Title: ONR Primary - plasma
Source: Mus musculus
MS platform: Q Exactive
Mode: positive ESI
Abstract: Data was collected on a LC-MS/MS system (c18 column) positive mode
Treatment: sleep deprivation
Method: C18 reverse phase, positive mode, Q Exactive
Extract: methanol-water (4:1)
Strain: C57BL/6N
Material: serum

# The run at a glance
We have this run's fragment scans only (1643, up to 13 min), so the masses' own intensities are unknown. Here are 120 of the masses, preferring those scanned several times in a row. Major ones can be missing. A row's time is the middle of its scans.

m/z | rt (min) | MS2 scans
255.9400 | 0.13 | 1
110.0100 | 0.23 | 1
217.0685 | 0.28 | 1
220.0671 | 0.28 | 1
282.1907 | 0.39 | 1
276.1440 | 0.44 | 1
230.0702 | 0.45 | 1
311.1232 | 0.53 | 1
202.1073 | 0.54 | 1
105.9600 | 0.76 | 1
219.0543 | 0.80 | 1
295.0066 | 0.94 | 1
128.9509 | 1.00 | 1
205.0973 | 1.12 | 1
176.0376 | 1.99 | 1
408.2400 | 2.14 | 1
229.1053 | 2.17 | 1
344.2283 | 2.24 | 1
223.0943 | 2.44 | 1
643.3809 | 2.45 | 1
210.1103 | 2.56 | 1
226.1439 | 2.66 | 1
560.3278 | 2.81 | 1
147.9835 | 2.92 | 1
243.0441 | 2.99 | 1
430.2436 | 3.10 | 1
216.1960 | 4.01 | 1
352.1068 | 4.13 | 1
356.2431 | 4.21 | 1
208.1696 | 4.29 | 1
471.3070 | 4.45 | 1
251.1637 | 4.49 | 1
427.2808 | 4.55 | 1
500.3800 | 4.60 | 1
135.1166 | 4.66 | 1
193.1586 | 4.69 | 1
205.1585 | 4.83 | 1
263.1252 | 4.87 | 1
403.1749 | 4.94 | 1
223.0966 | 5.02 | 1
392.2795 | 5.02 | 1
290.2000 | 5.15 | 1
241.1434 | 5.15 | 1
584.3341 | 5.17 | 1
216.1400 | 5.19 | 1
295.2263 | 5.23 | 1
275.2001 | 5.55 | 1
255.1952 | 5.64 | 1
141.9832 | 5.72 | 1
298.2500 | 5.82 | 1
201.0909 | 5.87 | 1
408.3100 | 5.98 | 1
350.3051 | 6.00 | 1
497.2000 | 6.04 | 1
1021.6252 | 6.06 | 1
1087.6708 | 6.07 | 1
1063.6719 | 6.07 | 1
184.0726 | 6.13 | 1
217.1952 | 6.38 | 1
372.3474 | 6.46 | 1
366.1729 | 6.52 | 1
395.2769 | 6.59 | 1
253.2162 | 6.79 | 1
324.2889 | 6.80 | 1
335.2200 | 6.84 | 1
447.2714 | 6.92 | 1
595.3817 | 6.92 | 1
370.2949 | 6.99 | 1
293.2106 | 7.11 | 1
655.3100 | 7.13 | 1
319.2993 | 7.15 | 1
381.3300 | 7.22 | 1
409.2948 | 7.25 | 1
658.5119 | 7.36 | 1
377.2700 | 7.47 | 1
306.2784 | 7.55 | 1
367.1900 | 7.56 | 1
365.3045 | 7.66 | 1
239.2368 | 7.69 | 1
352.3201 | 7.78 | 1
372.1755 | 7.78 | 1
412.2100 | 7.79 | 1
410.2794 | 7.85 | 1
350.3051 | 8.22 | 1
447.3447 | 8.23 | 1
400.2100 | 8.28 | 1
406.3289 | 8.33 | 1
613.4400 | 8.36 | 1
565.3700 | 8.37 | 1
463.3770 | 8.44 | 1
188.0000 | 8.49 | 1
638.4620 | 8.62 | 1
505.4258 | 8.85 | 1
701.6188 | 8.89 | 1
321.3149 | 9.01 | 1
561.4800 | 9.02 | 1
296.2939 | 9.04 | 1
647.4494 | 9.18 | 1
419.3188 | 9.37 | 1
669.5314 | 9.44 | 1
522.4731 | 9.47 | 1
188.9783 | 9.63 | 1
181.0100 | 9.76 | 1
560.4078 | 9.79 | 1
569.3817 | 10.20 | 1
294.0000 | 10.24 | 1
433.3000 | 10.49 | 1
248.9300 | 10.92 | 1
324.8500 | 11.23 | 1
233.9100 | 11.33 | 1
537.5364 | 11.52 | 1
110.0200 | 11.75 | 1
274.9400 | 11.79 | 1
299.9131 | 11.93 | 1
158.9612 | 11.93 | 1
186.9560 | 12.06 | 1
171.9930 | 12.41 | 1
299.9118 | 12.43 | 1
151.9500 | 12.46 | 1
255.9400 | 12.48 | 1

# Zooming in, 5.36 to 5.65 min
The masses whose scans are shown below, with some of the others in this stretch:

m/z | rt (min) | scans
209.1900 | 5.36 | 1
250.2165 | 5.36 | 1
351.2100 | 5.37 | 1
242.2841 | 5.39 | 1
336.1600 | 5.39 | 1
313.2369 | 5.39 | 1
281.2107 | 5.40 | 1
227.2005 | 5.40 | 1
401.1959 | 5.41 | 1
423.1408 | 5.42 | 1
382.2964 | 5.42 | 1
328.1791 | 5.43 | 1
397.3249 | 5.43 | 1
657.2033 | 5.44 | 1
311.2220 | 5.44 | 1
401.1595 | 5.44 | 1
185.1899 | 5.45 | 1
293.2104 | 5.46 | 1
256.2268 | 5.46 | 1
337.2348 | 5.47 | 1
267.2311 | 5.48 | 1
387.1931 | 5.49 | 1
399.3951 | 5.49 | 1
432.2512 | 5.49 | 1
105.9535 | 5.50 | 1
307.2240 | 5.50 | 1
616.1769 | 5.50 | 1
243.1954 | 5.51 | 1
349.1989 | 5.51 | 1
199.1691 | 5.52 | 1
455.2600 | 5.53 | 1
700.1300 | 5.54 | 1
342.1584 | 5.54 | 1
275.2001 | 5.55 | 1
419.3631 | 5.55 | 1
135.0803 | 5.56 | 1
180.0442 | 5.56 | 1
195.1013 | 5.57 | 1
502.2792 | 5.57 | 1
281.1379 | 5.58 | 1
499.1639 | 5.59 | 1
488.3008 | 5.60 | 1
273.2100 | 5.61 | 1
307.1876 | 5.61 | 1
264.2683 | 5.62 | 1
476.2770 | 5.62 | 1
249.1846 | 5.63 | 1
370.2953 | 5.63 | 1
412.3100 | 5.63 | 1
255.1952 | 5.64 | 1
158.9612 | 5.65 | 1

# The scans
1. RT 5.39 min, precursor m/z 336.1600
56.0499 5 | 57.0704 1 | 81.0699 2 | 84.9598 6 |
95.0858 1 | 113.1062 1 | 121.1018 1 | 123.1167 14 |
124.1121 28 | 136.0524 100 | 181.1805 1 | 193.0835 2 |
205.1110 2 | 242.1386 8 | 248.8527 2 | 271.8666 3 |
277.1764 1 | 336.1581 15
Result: By mass alone: 124.1121 C8H14N+, 123.1167 C9H15+. Formula: undetermined. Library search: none.

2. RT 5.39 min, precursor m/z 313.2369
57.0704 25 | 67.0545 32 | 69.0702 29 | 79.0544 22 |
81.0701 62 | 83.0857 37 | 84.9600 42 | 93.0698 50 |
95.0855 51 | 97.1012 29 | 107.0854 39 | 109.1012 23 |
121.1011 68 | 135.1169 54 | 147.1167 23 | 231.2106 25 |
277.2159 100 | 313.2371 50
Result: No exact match. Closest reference: FA 18:2;O3 ([M+H-H2O]+ 311.2217), shifted by +2.0157 (+H2). Ion formula C18H33O4+. Reads as two more hydrogens (a reduced form). The link is tentative.
Peak formulas, by exact mass: m/z 57.0704 C4H9+; m/z 67.0545 C5H7+; m/z 69.0702 C5H9+; m/z 79.0544 C6H7+; m/z 81.0701 C6H9+; m/z 83.0857 C6H11+; m/z 93.0698 C7H9+; m/z 95.0855 C7H11+; m/z 97.1012 C7H13+; m/z 107.0854 C8H11+; m/z 109.1012 C8H13+; m/z 121.1011 C9H13+; m/z 135.1169 C10H15+; m/z 147.1167 C11H15+; m/z 231.2106 C17H27+; m/z 277.2159 C18H29O2+; m/z 313.2371 C18H33O4+ precursor

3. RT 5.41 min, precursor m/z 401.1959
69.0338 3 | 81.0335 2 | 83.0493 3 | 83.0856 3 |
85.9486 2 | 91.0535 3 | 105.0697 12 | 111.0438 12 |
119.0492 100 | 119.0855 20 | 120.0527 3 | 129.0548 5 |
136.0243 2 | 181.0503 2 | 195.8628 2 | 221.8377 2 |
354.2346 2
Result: Ion formula probably C23H29O6+.
Peak formulas, by exact mass: m/z 105.0697 C8H9+; m/z 111.0438 C6H7O2+; m/z 119.0492 C8H7O+; m/z 119.0855 C9H11+; m/z 129.0548 C6H9O3+

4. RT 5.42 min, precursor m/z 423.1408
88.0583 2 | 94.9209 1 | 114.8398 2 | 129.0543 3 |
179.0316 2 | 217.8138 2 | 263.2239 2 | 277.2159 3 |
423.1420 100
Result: Ion formula C22H24NaO7+; adduct and structure open. This ion alone may not settle the call.

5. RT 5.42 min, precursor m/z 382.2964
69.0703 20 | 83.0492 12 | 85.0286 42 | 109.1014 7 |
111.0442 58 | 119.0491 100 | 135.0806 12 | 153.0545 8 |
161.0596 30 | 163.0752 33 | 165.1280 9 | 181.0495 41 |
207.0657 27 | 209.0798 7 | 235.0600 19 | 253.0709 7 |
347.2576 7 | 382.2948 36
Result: Ion formula probably C22H40NO4+. This scan alone may not settle the call.
Peak formulas, by exact mass: m/z 69.0703 C5H9+; m/z 83.0492 C5H7O+; m/z 85.0286 C4H5O2+; m/z 109.1014 C8H13+; m/z 111.0442 C6H7O2+; m/z 119.0491 C8H7O+; m/z 135.0806 C9H11O+; m/z 153.0545 C8H9O3+; m/z 161.0596 C10H9O2+; m/z 163.0752 C10H11O2+; m/z 165.1280 C11H17O+; m/z 181.0495 C9H9O4+; m/z 347.2576 C22H35O3+; m/z 382.2948 C22H40NO4+ precursor

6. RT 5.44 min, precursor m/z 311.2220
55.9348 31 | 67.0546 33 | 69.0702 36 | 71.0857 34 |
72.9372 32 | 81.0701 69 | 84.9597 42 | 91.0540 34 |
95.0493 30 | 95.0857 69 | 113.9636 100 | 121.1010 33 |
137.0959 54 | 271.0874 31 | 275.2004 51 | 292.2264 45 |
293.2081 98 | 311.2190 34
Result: Ion formula C18H31O4+; adduct and structure open.
Peak formulas, by exact mass: m/z 67.0546 C5H7+; m/z 69.0702 C5H9+; m/z 71.0857 C5H11+; m/z 81.0701 C6H9+; m/z 91.0540 C7H7+; m/z 95.0493 C6H7O+; m/z 95.0857 C7H11+; m/z 121.1010 C9H13+; m/z 137.0959 C9H13O+; m/z 275.2004 C18H27O2+; m/z 311.2190 C18H31O4+ precursor

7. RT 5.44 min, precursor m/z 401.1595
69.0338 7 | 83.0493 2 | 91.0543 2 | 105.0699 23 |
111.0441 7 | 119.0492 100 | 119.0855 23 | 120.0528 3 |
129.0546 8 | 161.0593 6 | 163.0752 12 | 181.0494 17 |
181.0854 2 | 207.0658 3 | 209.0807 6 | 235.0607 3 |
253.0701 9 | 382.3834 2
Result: C22H25O7+; most likely C22H24O7 as [M+H]+. No structure assigned.
Peak formulas, by exact mass: m/z 69.0338 C4H5O+; m/z 105.0699 C8H9+; m/z 111.0441 C6H7O2+; m/z 119.0492 C8H7O+; m/z 119.0855 C9H11+; m/z 129.0546 C6H9O3+; m/z 161.0593 C10H9O2+; m/z 163.0752 C10H11O2+; m/z 181.0494 C9H9O4+; m/z 209.0807 C11H13O4+; m/z 253.0701 C12H13O6+

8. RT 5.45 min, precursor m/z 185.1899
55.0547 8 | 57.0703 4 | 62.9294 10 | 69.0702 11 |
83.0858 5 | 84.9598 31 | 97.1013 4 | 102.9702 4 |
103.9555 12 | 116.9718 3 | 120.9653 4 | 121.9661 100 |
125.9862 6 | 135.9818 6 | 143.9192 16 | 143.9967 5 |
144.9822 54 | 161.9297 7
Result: Ion formula probably C12H25O+. Some main peaks are unassigned, so the spectrum may be mixed.

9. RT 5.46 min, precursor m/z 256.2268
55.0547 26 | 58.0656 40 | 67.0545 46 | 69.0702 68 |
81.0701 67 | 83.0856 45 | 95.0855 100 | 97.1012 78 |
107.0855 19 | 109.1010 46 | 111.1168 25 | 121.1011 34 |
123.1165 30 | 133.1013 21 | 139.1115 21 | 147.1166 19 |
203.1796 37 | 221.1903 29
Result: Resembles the [M+H]+ spectrum of FA 16:1 (m/z 255.2319); the precursor differs by +N -CH. Ion C15H30NO2+, neutral C15H29NO2. The formula is firmer than the structure.
Peak formulas, by exact mass: m/z 55.0547 C4H7+; m/z 58.0656 C3H8N+; m/z 67.0545 C5H7+; m/z 69.0702 C5H9+; m/z 81.0701 C6H9+; m/z 83.0856 C6H11+; m/z 95.0855 C7H11+; m/z 97.1012 C7H13+; m/z 107.0855 C8H11+; m/z 109.1010 C8H13+; m/z 111.1168 C8H15+; m/z 121.1011 C9H13+; m/z 123.1165 C9H15+; m/z 139.1115 C9H15O+

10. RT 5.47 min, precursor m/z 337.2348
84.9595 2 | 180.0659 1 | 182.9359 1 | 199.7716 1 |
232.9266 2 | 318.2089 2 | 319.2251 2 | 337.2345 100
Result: Ion formula probably C18H34NaO4+. This scan alone may not settle the call.

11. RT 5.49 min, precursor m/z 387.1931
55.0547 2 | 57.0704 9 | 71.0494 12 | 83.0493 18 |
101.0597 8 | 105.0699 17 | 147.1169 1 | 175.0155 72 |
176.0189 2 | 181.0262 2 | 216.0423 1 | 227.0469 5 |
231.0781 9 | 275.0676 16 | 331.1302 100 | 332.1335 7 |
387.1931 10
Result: Ion formula probably C21H27N2O5+.
Peak formulas, by exact mass: m/z 57.0704 C4H9+; m/z 71.0494 C4H7O+; m/z 83.0493 C5H7O+; m/z 101.0597 C5H9O2+; m/z 105.0699 C8H9+; m/z 275.0676 C13H11N2O5+; m/z 331.1302 C17H19N2O5+; m/z 387.1931 C21H27N2O5+ precursor

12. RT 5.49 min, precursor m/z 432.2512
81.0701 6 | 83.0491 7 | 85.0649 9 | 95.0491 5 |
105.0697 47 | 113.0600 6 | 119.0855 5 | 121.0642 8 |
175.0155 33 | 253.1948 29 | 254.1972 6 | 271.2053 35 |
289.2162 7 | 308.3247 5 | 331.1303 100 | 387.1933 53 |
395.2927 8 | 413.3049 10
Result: Mass differences fit C2H7N to 387.1933. By mass alone: 113.0600 C6H9O2+, 105.0697 C8H9+, 85.0649 C5H9O+, 83.0491 C5H7O+, 81.0701 C6H9+. Tentative formulas, best first: C21H39NO6P+ 0.28. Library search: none.

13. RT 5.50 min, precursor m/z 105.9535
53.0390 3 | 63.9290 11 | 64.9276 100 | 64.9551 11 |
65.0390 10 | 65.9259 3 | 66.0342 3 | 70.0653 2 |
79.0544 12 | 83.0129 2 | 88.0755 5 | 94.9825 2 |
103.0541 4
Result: Formula: undetermined. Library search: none.

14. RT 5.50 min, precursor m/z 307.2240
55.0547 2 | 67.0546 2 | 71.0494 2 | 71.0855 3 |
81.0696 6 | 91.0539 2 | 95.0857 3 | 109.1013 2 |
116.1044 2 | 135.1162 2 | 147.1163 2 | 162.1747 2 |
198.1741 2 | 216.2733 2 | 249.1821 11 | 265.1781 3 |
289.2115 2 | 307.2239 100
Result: Ion formula probably C17H32NaO3+. This scan alone may not settle the call.
Peak formulas, by exact mass: m/z 55.0547 C4H7+; m/z 67.0546 C5H7+; m/z 71.0494 C4H7O+; m/z 71.0855 C5H11+; m/z 81.0696 C6H9+; m/z 91.0539 C7H7+; m/z 95.0857 C7H11+; m/z 109.1013 C8H13+; m/z 135.1162 C10H15+; m/z 147.1163 C11H15+; m/z 249.1821 C14H26NaO2+; m/z 265.1781 C14H26NaO3+; m/z 307.2239 C17H32NaO3+ precursor

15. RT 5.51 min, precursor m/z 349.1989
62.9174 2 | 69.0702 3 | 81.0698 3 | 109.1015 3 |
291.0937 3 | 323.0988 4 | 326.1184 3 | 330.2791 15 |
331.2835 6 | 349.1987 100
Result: By mass alone: 109.1015 C8H13+, 81.0698 C6H9+, 69.0702 C5H9+. Formula: undetermined. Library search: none.

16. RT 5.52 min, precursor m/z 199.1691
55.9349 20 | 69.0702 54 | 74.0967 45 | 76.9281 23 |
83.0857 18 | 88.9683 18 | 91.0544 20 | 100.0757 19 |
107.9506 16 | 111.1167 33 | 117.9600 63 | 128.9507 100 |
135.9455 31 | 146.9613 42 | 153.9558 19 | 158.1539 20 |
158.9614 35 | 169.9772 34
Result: C12H23O2+; most likely C12H22O2 as [M+H]+. No structure assigned. Some main peaks are unassigned, so the spectrum may be mixed.

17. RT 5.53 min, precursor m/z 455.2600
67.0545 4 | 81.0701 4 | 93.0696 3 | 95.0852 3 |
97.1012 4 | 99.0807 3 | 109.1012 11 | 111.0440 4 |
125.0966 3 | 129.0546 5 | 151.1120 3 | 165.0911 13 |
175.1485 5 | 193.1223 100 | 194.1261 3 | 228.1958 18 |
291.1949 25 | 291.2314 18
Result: By mass alone: 129.0546 C6H9O3+, 109.1012 C8H13+. Formula: undetermined. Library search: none.

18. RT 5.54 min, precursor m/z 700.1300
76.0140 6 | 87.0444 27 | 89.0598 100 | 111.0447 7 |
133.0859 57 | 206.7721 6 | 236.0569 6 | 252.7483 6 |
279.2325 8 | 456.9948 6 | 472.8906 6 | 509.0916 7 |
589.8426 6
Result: By mass alone: 133.0859 C6H13O3+, 111.0447 C6H7O2+, 89.0598 C4H9O2+, 87.0444 C4H7O2+. Formula: undetermined. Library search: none.

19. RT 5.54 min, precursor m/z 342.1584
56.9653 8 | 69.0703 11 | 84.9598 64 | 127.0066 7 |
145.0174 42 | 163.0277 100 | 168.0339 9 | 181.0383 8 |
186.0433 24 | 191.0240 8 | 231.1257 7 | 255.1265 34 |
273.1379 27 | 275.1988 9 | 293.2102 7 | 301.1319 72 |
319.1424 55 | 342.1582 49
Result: Reads as metal adduct ion.

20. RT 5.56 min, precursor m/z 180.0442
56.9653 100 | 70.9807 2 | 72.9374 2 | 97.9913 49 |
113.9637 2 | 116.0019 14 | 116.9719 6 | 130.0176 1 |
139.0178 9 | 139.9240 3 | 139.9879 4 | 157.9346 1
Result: Likely calcium adduct ion: CaC6H10N3O+.

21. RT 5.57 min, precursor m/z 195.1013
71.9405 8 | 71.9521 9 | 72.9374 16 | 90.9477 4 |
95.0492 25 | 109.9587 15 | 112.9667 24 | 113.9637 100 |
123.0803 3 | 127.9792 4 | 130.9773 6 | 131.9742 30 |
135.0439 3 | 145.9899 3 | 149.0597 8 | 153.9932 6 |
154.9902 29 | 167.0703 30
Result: C11H15O3+; most likely C11H14O3 as [M+H]+. No structure assigned. Some main peaks are unassigned, so the spectrum may be mixed.

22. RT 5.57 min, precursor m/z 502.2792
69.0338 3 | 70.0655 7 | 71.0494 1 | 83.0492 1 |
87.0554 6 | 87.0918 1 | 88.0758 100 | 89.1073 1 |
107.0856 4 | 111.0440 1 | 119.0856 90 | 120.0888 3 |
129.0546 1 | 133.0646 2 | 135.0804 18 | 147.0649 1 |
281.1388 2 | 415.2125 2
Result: By mass alone: 135.0804 C9H11O+, 119.0856 C9H11+, 88.0758 C4H10NO+, 87.0554 C3H7N2O+, 70.0655 C4H8N+. Formula: undetermined. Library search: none.

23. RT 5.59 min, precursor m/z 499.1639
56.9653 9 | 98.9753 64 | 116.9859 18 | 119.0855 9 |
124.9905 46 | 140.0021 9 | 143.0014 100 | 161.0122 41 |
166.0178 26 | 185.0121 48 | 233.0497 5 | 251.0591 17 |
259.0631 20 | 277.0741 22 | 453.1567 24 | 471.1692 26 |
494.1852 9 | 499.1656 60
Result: Mass differences fit CO to 471.1692. By mass alone: 119.0855 C9H11+. Formula: undetermined. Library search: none.

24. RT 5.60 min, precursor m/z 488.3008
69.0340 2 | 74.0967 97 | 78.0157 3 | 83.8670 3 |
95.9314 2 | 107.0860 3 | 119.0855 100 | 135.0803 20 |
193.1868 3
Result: Tentative formulas, best first: C28H42NO6+ 0.82. If C28H42NO6+: fragments: 135.0803 C9H11O+, 119.0855 C9H11+, 74.0967 C4H12N+. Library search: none.

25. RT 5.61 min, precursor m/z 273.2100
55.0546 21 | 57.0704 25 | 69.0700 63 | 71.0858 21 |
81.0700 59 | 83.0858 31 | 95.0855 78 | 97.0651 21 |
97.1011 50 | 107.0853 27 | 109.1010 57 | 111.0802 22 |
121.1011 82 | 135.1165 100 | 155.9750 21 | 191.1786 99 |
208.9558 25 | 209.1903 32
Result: By mass alone: 109.1010 C8H13+, 97.1011 C7H13+, 95.0855 C7H11+, 83.0858 C6H11+, 81.0700 C6H9+, 71.0858 C5H11+, 69.0700 C5H9+, 57.0704 C4H9+, 55.0546 C4H7+. Formula: undetermined. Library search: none.

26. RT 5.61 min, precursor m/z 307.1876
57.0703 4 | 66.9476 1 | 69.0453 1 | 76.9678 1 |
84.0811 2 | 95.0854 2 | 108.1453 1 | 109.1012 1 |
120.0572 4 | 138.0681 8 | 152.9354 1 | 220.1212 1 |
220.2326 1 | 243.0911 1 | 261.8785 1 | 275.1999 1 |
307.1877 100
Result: By mass alone: 109.1012 C8H13+, 95.0854 C7H11+, 84.0811 C5H10N+, 69.0453 C3H5N2+, 57.0703 C4H9+. Tentative formulas, best first: C14H23N6O2+ 0.27. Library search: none.

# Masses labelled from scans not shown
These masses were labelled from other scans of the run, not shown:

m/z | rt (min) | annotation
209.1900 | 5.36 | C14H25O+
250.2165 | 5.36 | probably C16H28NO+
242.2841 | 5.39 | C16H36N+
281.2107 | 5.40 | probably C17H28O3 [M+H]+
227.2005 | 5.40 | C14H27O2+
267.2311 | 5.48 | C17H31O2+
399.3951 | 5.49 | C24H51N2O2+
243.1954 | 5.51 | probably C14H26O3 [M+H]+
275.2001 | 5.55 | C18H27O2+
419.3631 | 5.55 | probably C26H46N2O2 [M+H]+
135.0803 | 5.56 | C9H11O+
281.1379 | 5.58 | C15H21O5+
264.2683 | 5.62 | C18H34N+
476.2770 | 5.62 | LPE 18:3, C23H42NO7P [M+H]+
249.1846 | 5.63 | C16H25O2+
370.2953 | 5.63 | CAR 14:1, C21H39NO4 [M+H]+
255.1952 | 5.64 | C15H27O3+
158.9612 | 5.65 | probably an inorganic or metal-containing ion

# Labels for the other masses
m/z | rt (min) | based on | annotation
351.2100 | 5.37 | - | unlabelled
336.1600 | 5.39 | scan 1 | unlabelled
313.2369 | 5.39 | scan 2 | C18H33O4+
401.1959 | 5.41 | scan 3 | tentatively C23H29O6+
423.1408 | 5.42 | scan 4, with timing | probably [M+Na]+ of the molecule that gives 401.1595 (C22H24O7)
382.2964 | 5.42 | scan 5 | tentatively C22H40NO4+
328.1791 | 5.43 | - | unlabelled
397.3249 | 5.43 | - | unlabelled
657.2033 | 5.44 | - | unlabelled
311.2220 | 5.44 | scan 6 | C18H31O4+
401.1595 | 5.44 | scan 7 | probably C22H24O7 [M+H]+
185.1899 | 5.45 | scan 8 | tentatively C12H25O+ (the spectrum may be mixed)
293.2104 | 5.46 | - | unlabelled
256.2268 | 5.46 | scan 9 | probably C15H29NO2 [M+H]+
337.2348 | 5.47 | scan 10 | tentatively C18H34NaO4+
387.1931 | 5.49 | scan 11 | tentatively C21H27N2O5+
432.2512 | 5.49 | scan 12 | unlabelled
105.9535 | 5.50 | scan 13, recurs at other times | unlabelled (perhaps background, or a peak's tail)
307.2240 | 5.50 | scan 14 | tentatively C17H32NaO3+
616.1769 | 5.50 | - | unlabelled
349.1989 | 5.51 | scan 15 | unlabelled
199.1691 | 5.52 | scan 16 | probably C12H22O2 [M+H]+ (the spectrum may be mixed)
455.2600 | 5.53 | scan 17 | unlabelled
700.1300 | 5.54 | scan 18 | unlabelled
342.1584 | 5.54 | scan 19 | probably a metal adduct ion
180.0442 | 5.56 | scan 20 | probably a calcium adduct ion
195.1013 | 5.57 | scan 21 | probably C11H14O3 [M+H]+ (the spectrum may be mixed)
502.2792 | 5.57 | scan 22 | unlabelled
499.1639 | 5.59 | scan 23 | unlabelled
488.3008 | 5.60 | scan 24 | unlabelled
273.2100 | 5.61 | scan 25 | unlabelled
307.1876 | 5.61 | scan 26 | unlabelled
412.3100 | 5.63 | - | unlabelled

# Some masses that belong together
- At 5.44 min, 2 masses probably come from one molecule, C22H24O7: 401.1595 [M+H]+ and 423.1408 [M+Na]+.